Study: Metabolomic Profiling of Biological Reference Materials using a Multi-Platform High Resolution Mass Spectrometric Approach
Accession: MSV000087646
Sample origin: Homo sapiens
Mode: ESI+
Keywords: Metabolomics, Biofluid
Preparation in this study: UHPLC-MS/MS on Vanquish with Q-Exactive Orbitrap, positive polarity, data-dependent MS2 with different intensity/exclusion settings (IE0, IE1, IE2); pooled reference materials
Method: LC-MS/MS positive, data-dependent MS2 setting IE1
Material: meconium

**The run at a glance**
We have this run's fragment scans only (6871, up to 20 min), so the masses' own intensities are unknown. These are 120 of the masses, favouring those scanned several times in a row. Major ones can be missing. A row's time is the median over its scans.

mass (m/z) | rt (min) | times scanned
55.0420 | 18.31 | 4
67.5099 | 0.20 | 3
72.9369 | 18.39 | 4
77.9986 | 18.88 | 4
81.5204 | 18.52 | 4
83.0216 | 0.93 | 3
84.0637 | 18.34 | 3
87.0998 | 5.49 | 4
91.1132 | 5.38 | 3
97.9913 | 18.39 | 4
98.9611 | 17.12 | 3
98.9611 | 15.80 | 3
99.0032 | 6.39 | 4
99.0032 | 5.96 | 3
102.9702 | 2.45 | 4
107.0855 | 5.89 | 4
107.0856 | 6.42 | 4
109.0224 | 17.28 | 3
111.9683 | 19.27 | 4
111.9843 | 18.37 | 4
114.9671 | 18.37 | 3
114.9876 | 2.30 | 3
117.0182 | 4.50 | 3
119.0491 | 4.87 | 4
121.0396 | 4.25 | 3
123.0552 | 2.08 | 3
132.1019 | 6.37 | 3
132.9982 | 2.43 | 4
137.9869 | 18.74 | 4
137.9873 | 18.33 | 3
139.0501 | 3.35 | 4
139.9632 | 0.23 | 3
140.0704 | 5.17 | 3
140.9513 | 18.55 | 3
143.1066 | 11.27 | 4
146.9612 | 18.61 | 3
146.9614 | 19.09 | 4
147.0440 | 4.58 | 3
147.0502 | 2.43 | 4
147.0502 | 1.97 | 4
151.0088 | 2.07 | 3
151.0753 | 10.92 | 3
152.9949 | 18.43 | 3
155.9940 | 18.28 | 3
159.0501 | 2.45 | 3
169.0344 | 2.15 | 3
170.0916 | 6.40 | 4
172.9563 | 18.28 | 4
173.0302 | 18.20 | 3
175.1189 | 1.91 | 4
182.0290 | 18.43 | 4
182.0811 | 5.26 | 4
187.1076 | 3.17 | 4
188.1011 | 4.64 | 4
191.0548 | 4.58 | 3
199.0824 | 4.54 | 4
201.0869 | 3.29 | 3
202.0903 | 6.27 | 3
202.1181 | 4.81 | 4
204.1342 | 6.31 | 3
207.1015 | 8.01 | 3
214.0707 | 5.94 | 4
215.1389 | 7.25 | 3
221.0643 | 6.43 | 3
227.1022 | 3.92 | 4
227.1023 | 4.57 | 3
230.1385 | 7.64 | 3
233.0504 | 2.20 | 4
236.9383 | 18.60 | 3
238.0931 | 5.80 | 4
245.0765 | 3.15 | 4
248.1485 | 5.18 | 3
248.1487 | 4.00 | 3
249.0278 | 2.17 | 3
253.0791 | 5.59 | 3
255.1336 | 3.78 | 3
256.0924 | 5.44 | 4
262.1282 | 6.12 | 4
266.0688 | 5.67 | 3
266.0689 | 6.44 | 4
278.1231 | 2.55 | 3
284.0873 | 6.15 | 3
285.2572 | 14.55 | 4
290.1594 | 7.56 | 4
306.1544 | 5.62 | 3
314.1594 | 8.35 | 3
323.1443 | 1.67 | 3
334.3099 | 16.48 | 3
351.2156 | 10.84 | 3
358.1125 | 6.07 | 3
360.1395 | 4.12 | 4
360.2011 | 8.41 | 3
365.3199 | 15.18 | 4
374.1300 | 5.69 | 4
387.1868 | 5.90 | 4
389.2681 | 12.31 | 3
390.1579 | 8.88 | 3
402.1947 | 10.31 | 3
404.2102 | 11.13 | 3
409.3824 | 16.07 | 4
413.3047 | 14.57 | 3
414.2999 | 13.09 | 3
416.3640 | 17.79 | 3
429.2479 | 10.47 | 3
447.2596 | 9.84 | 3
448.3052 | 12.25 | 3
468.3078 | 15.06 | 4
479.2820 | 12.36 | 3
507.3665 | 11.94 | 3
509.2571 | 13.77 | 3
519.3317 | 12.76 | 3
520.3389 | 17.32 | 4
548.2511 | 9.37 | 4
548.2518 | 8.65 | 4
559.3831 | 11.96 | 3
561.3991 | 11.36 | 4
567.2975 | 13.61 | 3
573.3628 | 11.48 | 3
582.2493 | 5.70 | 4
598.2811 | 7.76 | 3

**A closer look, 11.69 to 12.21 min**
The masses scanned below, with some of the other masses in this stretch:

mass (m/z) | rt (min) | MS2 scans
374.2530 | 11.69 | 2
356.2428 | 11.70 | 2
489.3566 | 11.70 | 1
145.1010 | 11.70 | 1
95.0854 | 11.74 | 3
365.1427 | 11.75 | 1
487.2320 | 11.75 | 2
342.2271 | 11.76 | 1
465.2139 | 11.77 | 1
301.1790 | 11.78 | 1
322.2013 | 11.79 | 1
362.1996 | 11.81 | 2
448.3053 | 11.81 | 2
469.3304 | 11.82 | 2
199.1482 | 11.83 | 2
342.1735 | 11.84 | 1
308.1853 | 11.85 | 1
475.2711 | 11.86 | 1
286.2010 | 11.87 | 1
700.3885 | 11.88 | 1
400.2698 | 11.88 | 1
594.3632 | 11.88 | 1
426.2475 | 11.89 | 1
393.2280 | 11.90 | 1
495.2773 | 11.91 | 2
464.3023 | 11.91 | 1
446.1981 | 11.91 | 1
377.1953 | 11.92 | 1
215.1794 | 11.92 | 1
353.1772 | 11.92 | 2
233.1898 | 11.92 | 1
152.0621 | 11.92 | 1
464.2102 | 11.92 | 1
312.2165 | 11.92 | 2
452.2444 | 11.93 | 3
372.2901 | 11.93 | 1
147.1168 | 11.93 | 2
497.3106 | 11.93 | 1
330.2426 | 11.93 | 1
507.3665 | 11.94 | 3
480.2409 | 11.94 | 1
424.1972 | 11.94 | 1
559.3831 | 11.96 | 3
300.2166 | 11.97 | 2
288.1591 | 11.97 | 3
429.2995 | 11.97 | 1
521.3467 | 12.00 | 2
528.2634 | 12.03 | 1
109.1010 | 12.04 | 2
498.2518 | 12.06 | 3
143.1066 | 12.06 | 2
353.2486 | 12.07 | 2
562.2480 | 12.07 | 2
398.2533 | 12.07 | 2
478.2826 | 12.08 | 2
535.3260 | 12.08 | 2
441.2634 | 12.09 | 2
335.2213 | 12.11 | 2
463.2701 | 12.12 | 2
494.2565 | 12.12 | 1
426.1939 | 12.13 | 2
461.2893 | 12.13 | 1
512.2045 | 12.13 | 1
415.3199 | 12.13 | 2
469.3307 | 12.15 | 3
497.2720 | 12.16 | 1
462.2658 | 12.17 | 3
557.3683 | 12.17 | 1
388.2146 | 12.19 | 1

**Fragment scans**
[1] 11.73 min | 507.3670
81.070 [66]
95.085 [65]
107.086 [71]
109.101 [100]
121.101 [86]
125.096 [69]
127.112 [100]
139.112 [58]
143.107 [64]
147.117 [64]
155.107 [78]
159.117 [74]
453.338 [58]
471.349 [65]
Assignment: The ion is C30H51O6+. Estimated probability 0.96.
Assigned peaks: m/z 81.070 C6H9+; m/z 95.085 C7H11+; m/z 107.086 C8H11+; m/z 109.101 C8H13+; m/z 121.101 C9H13+; m/z 125.096 C8H13O+; m/z 127.112 C8H15O+; m/z 139.112 C9H15O+; m/z 143.107 C8H15O2+; m/z 147.117 C11H15+; m/z 155.107 C9H15O2+; m/z 159.117 C12H15+

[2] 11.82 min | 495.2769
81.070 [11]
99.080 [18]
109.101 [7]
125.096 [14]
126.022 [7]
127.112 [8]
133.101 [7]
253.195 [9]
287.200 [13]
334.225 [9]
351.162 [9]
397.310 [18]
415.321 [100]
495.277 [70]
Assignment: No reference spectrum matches. Candidate ion formulas, none certain: C27H43O6S+, score 0.25. Mass differences fit SO3 to 415.321. By mass alone: 133.101 C10H13+, 127.112 C8H15O+, 125.096 C8H13O+, 109.101 C8H13+, 99.080 C6H11O+, 81.070 C6H9+.

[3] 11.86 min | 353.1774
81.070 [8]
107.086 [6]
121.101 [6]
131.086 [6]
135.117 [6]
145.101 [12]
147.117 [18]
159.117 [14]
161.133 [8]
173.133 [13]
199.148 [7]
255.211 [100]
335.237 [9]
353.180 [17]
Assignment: The ion is C19H29O4S+. Estimated probability 0.98.
Assigned peaks: m/z 81.070 C6H9+; m/z 107.086 C8H11+; m/z 121.101 C9H13+; m/z 131.086 C10H11+; m/z 135.117 C10H15+; m/z 145.101 C11H13+; m/z 147.117 C11H15+; m/z 159.117 C12H15+; m/z 161.133 C12H17+; m/z 173.133 C13H17+; m/z 199.148 C15H19+; m/z 255.211 C19H27+ (loss of H2O4S); m/z 353.180 C19H29O4S+ (precursor)

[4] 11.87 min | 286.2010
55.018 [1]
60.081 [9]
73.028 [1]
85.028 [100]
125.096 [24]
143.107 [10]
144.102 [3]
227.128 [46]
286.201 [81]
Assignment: The ion is C15H28NO4+. Estimated probability 1.00. Class: Fatty Acyls.
Assigned peaks: m/z 60.081 C3H10N+; m/z 85.028 C4H5O2+; m/z 125.096 C8H13O+; m/z 143.107 C8H15O2+; m/z 227.128 C12H19O4+ (loss of C3H9N); m/z 286.201 C15H28NO4+ (precursor)

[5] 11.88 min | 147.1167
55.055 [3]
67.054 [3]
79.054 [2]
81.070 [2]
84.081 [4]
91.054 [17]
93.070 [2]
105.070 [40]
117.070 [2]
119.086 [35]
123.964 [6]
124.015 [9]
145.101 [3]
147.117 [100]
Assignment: The ion is C11H15+. Estimated probability 1.00.
Assigned peaks: m/z 55.055 C4H7+ (loss of C7H8); m/z 67.054 C5H7+ (loss of C6H8); m/z 79.054 C6H7+ (loss of C5H8); m/z 81.070 C6H9+ (loss of C5H6); m/z 91.054 C7H7+ (loss of C4H8); m/z 93.070 C7H9+ (loss of C4H6); m/z 105.070 C8H9+ (loss of C3H6); m/z 117.070 C9H9+ (loss of C2H6); m/z 119.086 C9H11+ (loss of C2H4); m/z 147.117 C11H15+ (precursor)

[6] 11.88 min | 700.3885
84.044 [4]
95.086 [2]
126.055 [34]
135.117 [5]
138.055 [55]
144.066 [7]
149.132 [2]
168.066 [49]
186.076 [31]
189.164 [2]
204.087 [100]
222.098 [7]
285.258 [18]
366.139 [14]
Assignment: The ion is C35H58NO13+. Estimated probability 0.92. Class: Steroids and steroid derivatives.
Assigned peaks: m/z 84.044 C4H6NO+; m/z 126.055 C6H8NO2+; m/z 135.117 C10H15+; m/z 138.055 C7H8NO2+; m/z 144.066 C6H10NO3+; m/z 168.066 C8H10NO3+; m/z 186.076 C8H12NO4+; m/z 204.087 C8H14NO5+; m/z 222.098 C8H16NO6+; m/z 285.258 C21H33+; m/z 366.139 C14H24NO10+

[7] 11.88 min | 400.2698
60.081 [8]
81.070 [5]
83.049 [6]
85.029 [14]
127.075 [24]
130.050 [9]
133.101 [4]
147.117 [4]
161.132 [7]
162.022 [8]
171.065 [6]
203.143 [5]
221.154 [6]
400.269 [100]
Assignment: acylcarnitine; CAR 14:2;O2; C21H37NO6; [M+H]+.
Assigned peaks: m/z 60.081 C3H10N+; m/z 81.070 C6H9+; m/z 83.049 C5H7O+; m/z 85.029 C4H5O2+; m/z 127.075 C7H11O2+; m/z 130.050 C5H8NO3+; m/z 133.101 C10H13+; m/z 147.117 C11H15+; m/z 161.132 C12H17+; m/z 171.065 C8H11O4+; m/z 203.143 C14H19O+; m/z 221.154 C14H21O2+; m/z 400.269 C21H38NO6+ (precursor)

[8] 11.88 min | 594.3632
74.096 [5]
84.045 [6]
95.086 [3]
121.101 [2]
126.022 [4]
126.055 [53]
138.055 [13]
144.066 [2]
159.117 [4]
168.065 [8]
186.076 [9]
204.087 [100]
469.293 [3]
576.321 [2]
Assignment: [M+H]+ of C32H51NO9; a weak lead is CC(=O)NC1C(OC2C=C3CC(O)CCC3(C)C3CCC4(C)C(C(C)CCC(=O)O)CCC4C23)OC(CO)C(O)C1O or something close to it. Estimated probability 0.51. Class: Steroids and steroid derivatives.
Assigned peaks: m/z 74.096 C4H12N+; m/z 84.045 C4H6NO+; m/z 126.055 C6H8NO2+; m/z 138.055 C7H8NO2+; m/z 168.065 C8H10NO3+; m/z 186.076 C8H12NO4+; m/z 204.087 C8H14NO5+
Candidates, with the chance of each: 18% CC(=O)NC1C(OC2C=C3CC(O)CCC3(C)C3CCC4(C)C(C(C)CCC(=O)O)CCC4C23)OC(CO)C(O)C1O as [M+H]+; 8% CC(=O)NC1C(OC2CCC3(C)C(C2)C(O)C(O)C2C4CCC(C(C)CCC(=O)O)C4(C)CCC23)OC(CO)C(O)C1O as [M+H-H2O]+; 74% not listed

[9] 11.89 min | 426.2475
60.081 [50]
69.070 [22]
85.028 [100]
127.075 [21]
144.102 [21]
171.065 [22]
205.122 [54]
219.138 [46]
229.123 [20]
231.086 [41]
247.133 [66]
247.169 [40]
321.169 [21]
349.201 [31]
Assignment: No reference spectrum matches. Candidate ion formulas, none certain: C22H36NO7+, score 0.52. If C22H36NO7+: peaks explained: 349.201 C20H29O5+, 321.169 C18H25O5+, 247.169 C16H23O2+, 247.133 C15H19O3+, 231.086 C10H15O6+, 229.123 C15H17O2+, 219.138 C14H19O2+, 205.122 C13H17O2+, 171.065 C8H11O4+, 127.075 C7H11O2+, 85.028 C4H5O2+, 69.070 C5H9+.

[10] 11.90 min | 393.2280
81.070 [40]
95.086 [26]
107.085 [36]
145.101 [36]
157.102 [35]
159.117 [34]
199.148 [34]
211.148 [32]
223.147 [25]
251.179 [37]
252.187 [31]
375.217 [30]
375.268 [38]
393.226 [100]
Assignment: Ion C22H33O6+, likely [M+H]+ of C22H32O6; structure open. Estimated probability 0.82.
Assigned peaks: m/z 81.070 C6H9+; m/z 95.086 C7H11+; m/z 107.085 C8H11+; m/z 145.101 C11H13+; m/z 157.102 C12H13+; m/z 159.117 C12H15+; m/z 199.148 C15H19+; m/z 211.148 C16H19+; m/z 251.179 C19H23+; m/z 252.187 C19H24+•; m/z 375.217 C22H31O5+ (loss of H2O); m/z 393.226 C22H33O6+ (precursor)

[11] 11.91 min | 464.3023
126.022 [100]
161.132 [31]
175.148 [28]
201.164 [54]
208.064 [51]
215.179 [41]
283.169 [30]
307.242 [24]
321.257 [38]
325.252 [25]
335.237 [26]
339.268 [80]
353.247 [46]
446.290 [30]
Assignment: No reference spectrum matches. No confident formula. By mass alone: 161.132 C12H17+.

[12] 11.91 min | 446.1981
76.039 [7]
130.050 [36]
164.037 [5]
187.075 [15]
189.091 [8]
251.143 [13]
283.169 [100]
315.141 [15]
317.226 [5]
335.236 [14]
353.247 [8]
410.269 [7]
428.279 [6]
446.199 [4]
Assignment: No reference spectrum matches. No confident formula. By mass alone: 130.050 C5H8NO3+, 76.039 C2H6NO2+.

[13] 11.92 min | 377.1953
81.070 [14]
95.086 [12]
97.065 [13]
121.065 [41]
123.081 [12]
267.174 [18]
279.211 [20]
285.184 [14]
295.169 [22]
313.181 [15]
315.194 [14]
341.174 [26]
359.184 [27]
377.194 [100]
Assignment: Ion C21H29O6+, likely [M+H]+ of C21H28O6; structure open. Estimated probability 0.96.
Assigned peaks: m/z 81.070 C6H9+; m/z 95.086 C7H11+; m/z 97.065 C6H9O+; m/z 121.065 C8H9O+; m/z 123.081 C8H11O+; m/z 267.174 C19H23O+; m/z 285.184 C19H25O2+ (loss of C2H4O4); m/z 295.169 C20H23O2+; m/z 315.194 C20H27O3+ (loss of CH2O3); m/z 341.174 C21H25O4+ (loss of 2 H2O); m/z 377.194 C21H29O6+ (precursor)
Candidates for C21H28O6 [M+H]+, with the chance of each: 9% CC12CC(C=O)C(=O)C=C1CCC1C2C(O)CC2(C)C1CCC2(O)C(=O)O; 7% 18-Oxocortisol, CC12CCC(=O)C=C1CCC1C2C(O)CC2(C=O)C1CCC2(O)C(=O)CO; 7% CC12CCC(=O)C=C1CCC1C2C(O)CC2(C)C1CCC2(O)C(=O)C(=O)O (in silico); 5% CC12CCC(=O)C=C1C(O)CC1C2C2CC3(C(O)O2)C(C(=O)CO)CCC13; 72% not listed

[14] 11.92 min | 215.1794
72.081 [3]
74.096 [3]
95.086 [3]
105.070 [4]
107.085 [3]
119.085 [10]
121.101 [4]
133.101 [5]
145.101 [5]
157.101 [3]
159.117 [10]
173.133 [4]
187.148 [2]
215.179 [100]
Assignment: The ion is C16H23+. Estimated probability 1.00.
Assigned peaks: m/z 95.086 C7H11+; m/z 105.070 C8H9+; m/z 107.085 C8H11+; m/z 119.085 C9H11+ (loss of C7H12); m/z 121.101 C9H13+ (loss of C7H10); m/z 133.101 C10H13+ (loss of C6H10); m/z 145.101 C11H13+ (loss of C5H10); m/z 157.101 C12H13+ (loss of C4H10); m/z 159.117 C12H15+ (loss of C4H8); m/z 173.133 C13H17+ (loss of C3H6); m/z 187.148 C14H19+ (loss of C2H4); m/z 215.179 C16H23+ (precursor)

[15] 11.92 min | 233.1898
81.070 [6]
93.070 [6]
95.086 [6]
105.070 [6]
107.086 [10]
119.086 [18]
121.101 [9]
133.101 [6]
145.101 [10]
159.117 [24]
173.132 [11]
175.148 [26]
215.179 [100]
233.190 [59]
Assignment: The ion is C16H25O+. Estimated probability 1.00.
Assigned peaks: m/z 81.070 C6H9+; m/z 93.070 C7H9+; m/z 95.086 C7H11+; m/z 105.070 C8H9+; m/z 107.086 C8H11+; m/z 119.086 C9H11+; m/z 121.101 C9H13+; m/z 133.101 C10H13+; m/z 145.101 C11H13+ (loss of C5H12O); m/z 159.117 C12H15+ (loss of C4H10O); m/z 173.132 C13H17+ (loss of C3H8O); m/z 175.148 C13H19+ (loss of C3H6O); m/z 215.179 C16H23+ (loss of H2O); m/z 233.190 C16H25O+ (precursor)

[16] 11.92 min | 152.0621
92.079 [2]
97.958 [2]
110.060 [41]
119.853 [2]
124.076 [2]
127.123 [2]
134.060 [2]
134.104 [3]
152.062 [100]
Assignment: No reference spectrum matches. No confident formula.

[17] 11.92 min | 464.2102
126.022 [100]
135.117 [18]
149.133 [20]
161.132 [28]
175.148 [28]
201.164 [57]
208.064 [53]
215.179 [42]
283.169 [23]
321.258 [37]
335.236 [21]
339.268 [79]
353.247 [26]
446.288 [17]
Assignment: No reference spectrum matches. No confident formula. By mass alone: 161.132 C12H17+, 149.133 C11H17+, 135.117 C10H15+.

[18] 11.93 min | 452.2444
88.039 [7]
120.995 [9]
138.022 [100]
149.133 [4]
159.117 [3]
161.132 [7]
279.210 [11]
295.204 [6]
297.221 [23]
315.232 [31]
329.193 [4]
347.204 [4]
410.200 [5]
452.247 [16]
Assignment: Ion formula probably C24H38NO5S+. A better scan would help confirm this. Estimated probability 0.57.
Assigned peaks: m/z 88.039 C3H6NO2+; m/z 120.995 C3H5O3S+; m/z 138.022 C3H8NO3S+; m/z 149.133 C11H17+; m/z 161.132 C12H17+; m/z 279.210 C21H27+; m/z 297.221 C21H29O+; m/z 315.232 C21H31O2+; m/z 347.204 C21H31O2S+; m/z 410.200 C21H32NO5S+ (loss of C3H6); m/z 452.247 C24H38NO5S+ (precursor)

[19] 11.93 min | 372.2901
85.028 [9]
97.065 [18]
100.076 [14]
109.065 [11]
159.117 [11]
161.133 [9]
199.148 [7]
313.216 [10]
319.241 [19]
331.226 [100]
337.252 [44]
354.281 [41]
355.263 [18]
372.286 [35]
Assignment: Ion C24H38NO2+, likely [M+H-2H2O]+ of C24H41NO4; structure open.

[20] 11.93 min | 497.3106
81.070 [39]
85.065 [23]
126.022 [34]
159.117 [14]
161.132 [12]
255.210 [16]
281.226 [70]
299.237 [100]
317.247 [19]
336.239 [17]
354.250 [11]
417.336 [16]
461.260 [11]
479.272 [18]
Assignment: Ion C27H45O8+, likely [M+H]+ of C27H44O8; structure open. Estimated probability 0.72.
Assigned peaks: m/z 81.070 C6H9+; m/z 85.065 C5H9O+; m/z 159.117 C12H15+; m/z 161.132 C12H17+; m/z 255.210 C19H27+; m/z 299.237 C21H31O+; m/z 317.247 C21H33O2+

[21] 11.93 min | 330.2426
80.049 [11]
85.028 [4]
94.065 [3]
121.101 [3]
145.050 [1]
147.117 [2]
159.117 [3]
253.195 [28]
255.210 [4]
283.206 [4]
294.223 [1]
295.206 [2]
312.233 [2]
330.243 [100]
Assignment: Ion C21H32NO2+, likely [M+H]+ of C21H31NO2; structure open. Estimated probability 0.85. Class: Steroids and steroid derivatives.
Assigned peaks: m/z 80.049 C5H6N+; m/z 85.028 C4H5O2+; m/z 94.065 C6H8N+; m/z 121.101 C9H13+; m/z 147.117 C11H15+; m/z 159.117 C12H15+; m/z 253.195 C19H25+ (loss of C2H7NO2); m/z 255.210 C19H27+ (loss of C2H5NO2); m/z 283.206 C20H27O+ (loss of CH5NO); m/z 295.206 C21H27O+ (loss of H2O + NH3); m/z 312.233 C21H30NO+ (loss of H2O); m/z 330.243 C21H32NO2+ (precursor)

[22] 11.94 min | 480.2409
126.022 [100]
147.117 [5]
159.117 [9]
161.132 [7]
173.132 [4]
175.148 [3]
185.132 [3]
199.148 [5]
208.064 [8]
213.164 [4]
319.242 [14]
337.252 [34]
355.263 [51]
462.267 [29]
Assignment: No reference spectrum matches. Candidate ion formulas, none certain: C25H38NO6S+, score 0.66. If C25H38NO6S+: fragments: 355.263 C24H35O2+, 337.252 C24H33O+, 319.242 C24H31+, 208.064 C7H14NO4S+, 199.148 C15H19+, 161.132 C12H17+, 159.117 C12H15+, 147.117 C11H15+, 126.022 C2H8NO3S+.

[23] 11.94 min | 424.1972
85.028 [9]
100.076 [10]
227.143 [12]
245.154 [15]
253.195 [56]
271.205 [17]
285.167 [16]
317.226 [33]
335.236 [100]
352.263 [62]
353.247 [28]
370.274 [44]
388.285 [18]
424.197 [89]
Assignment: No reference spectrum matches. No confident formula. By mass alone: 100.076 C5H10NO+, 85.028 C4H5O2+.

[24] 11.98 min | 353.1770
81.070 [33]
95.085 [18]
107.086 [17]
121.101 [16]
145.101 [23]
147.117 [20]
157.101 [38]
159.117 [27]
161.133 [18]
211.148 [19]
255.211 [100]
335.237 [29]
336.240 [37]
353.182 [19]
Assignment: The ion is C19H29O4S+. Estimated probability 0.98. Class: Steroids and steroid derivatives.
Assigned peaks: m/z 81.070 C6H9+; m/z 95.085 C7H11+; m/z 107.086 C8H11+; m/z 121.101 C9H13+; m/z 145.101 C11H13+; m/z 147.117 C11H15+; m/z 157.101 C12H13+; m/z 159.117 C12H15+; m/z 161.133 C12H17+; m/z 211.148 C16H19+; m/z 255.211 C19H27+ (loss of H2O4S); m/z 353.182 C19H29O4S+ (precursor)

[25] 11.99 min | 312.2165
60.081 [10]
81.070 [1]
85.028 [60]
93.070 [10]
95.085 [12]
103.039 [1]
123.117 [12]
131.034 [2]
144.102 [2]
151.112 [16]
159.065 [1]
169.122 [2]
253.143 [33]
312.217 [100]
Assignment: Level 3: CAR 10:2 | C17H29NO4 | [M+H]+.
Assigned peaks: m/z 60.081 C3H10N+; m/z 85.028 C4H5O2+; m/z 93.070 C7H9+; m/z 95.085 C7H11+; m/z 123.117 C9H15+; m/z 151.112 C10H15O+; m/z 253.143 C14H21O4+ (loss of C3H9N); m/z 312.217 C17H30NO4+ (precursor)

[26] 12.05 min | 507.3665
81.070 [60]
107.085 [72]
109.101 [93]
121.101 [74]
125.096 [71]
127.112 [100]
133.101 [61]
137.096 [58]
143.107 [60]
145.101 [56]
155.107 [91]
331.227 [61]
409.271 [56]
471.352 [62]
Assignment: The ion is C30H51O6+. Estimated probability 0.96. Class: Prenol lipids.
Assigned peaks: m/z 81.070 C6H9+; m/z 107.085 C8H11+; m/z 109.101 C8H13+; m/z 121.101 C9H13+; m/z 125.096 C8H13O+; m/z 127.112 C8H15O+; m/z 133.101 C10H13+; m/z 137.096 C9H13O+; m/z 143.107 C8H15O2+; m/z 145.101 C11H13+; m/z 155.107 C9H15O2+; m/z 331.227 C21H31O3+

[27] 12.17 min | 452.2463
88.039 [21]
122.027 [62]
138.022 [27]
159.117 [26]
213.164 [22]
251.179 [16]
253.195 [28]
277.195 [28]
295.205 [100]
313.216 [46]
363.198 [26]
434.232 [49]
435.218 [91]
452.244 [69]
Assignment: Ion C24H38NO5S+, likely [M+H]+ of C24H37NO5S; structure open. Estimated probability 0.80. Class: Steroids and steroid derivatives.
Assigned peaks: m/z 88.039 C3H6NO2+; m/z 122.027 C3H8NO2S+; m/z 138.022 C3H8NO3S+; m/z 159.117 C12H15+; m/z 213.164 C16H21+; m/z 251.179 C19H23+; m/z 253.195 C19H25+; m/z 277.195 C21H25+; m/z 295.205 C21H27O+; m/z 313.216 C21H29O2+; m/z 363.198 C21H31O3S+ (loss of C3H7NO2); m/z 452.244 C24H38NO5S+ (precursor)

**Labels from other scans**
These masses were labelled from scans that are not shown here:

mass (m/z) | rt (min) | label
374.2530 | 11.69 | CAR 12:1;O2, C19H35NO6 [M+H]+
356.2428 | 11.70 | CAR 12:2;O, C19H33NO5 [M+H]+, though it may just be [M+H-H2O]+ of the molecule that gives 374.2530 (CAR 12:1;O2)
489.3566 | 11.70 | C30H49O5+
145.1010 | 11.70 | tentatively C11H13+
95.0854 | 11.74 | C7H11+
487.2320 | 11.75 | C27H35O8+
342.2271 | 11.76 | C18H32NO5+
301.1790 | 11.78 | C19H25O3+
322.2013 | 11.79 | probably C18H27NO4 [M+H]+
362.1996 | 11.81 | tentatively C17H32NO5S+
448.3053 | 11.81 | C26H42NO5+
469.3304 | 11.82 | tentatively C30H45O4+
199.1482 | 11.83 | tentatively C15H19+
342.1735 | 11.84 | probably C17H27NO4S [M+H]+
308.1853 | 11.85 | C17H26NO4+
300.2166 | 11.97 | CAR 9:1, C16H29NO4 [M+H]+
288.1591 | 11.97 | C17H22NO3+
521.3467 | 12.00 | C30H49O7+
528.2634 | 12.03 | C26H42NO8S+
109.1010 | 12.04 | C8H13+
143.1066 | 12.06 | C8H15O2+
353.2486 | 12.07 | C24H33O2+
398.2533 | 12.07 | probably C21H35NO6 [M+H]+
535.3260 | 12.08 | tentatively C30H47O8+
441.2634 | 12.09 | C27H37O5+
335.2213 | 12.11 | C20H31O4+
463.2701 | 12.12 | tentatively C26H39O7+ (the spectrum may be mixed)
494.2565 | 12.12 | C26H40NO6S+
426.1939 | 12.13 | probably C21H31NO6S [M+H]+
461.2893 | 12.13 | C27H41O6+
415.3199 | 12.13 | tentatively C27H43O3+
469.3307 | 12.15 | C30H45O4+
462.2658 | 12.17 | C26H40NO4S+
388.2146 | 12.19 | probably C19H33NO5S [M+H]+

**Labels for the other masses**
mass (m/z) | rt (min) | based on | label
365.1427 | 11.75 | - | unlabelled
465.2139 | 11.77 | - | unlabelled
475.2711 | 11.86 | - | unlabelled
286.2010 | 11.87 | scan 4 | C15H28NO4+
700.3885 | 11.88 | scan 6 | C35H58NO13+
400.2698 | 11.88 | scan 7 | CAR 14:2;O2, C21H37NO6 [M+H]+
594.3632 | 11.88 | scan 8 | tentatively CC(=O)NC1C(OC2C=C3CC(O)CCC3(C)C3CCC4(C)C(C(C)CCC(=O)O)CCC4C23)OC(CO)C(O)C1O or an isomer, C32H51NO9 [M+H]+
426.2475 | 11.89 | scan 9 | unlabelled
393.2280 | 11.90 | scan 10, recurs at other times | probably C22H32O6 [M+H]+ (perhaps background, or a peak's tail)
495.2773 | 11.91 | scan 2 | unlabelled
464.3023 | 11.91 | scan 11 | unlabelled
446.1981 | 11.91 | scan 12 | unlabelled
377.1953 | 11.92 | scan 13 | probably C21H28O6 [M+H]+
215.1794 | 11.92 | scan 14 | C16H23+
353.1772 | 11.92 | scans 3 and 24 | C19H29O4S+
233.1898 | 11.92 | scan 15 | C16H25O+
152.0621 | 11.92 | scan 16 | unlabelled
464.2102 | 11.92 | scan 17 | unlabelled
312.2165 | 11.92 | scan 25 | CAR 10:2, C17H29NO4 [M+H]+
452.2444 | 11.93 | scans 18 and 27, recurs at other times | probably C24H37NO5S [M+H]+ (perhaps background, or a peak's tail)
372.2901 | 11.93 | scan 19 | probably C24H41NO4 [M+H-2H2O]+
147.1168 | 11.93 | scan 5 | C11H15+
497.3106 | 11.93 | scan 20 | probably C27H44O8 [M+H]+
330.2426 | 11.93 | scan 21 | probably C21H31NO2 [M+H]+
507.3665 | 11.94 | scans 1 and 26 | C30H51O6+
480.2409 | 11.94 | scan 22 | unlabelled
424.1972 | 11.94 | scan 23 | unlabelled
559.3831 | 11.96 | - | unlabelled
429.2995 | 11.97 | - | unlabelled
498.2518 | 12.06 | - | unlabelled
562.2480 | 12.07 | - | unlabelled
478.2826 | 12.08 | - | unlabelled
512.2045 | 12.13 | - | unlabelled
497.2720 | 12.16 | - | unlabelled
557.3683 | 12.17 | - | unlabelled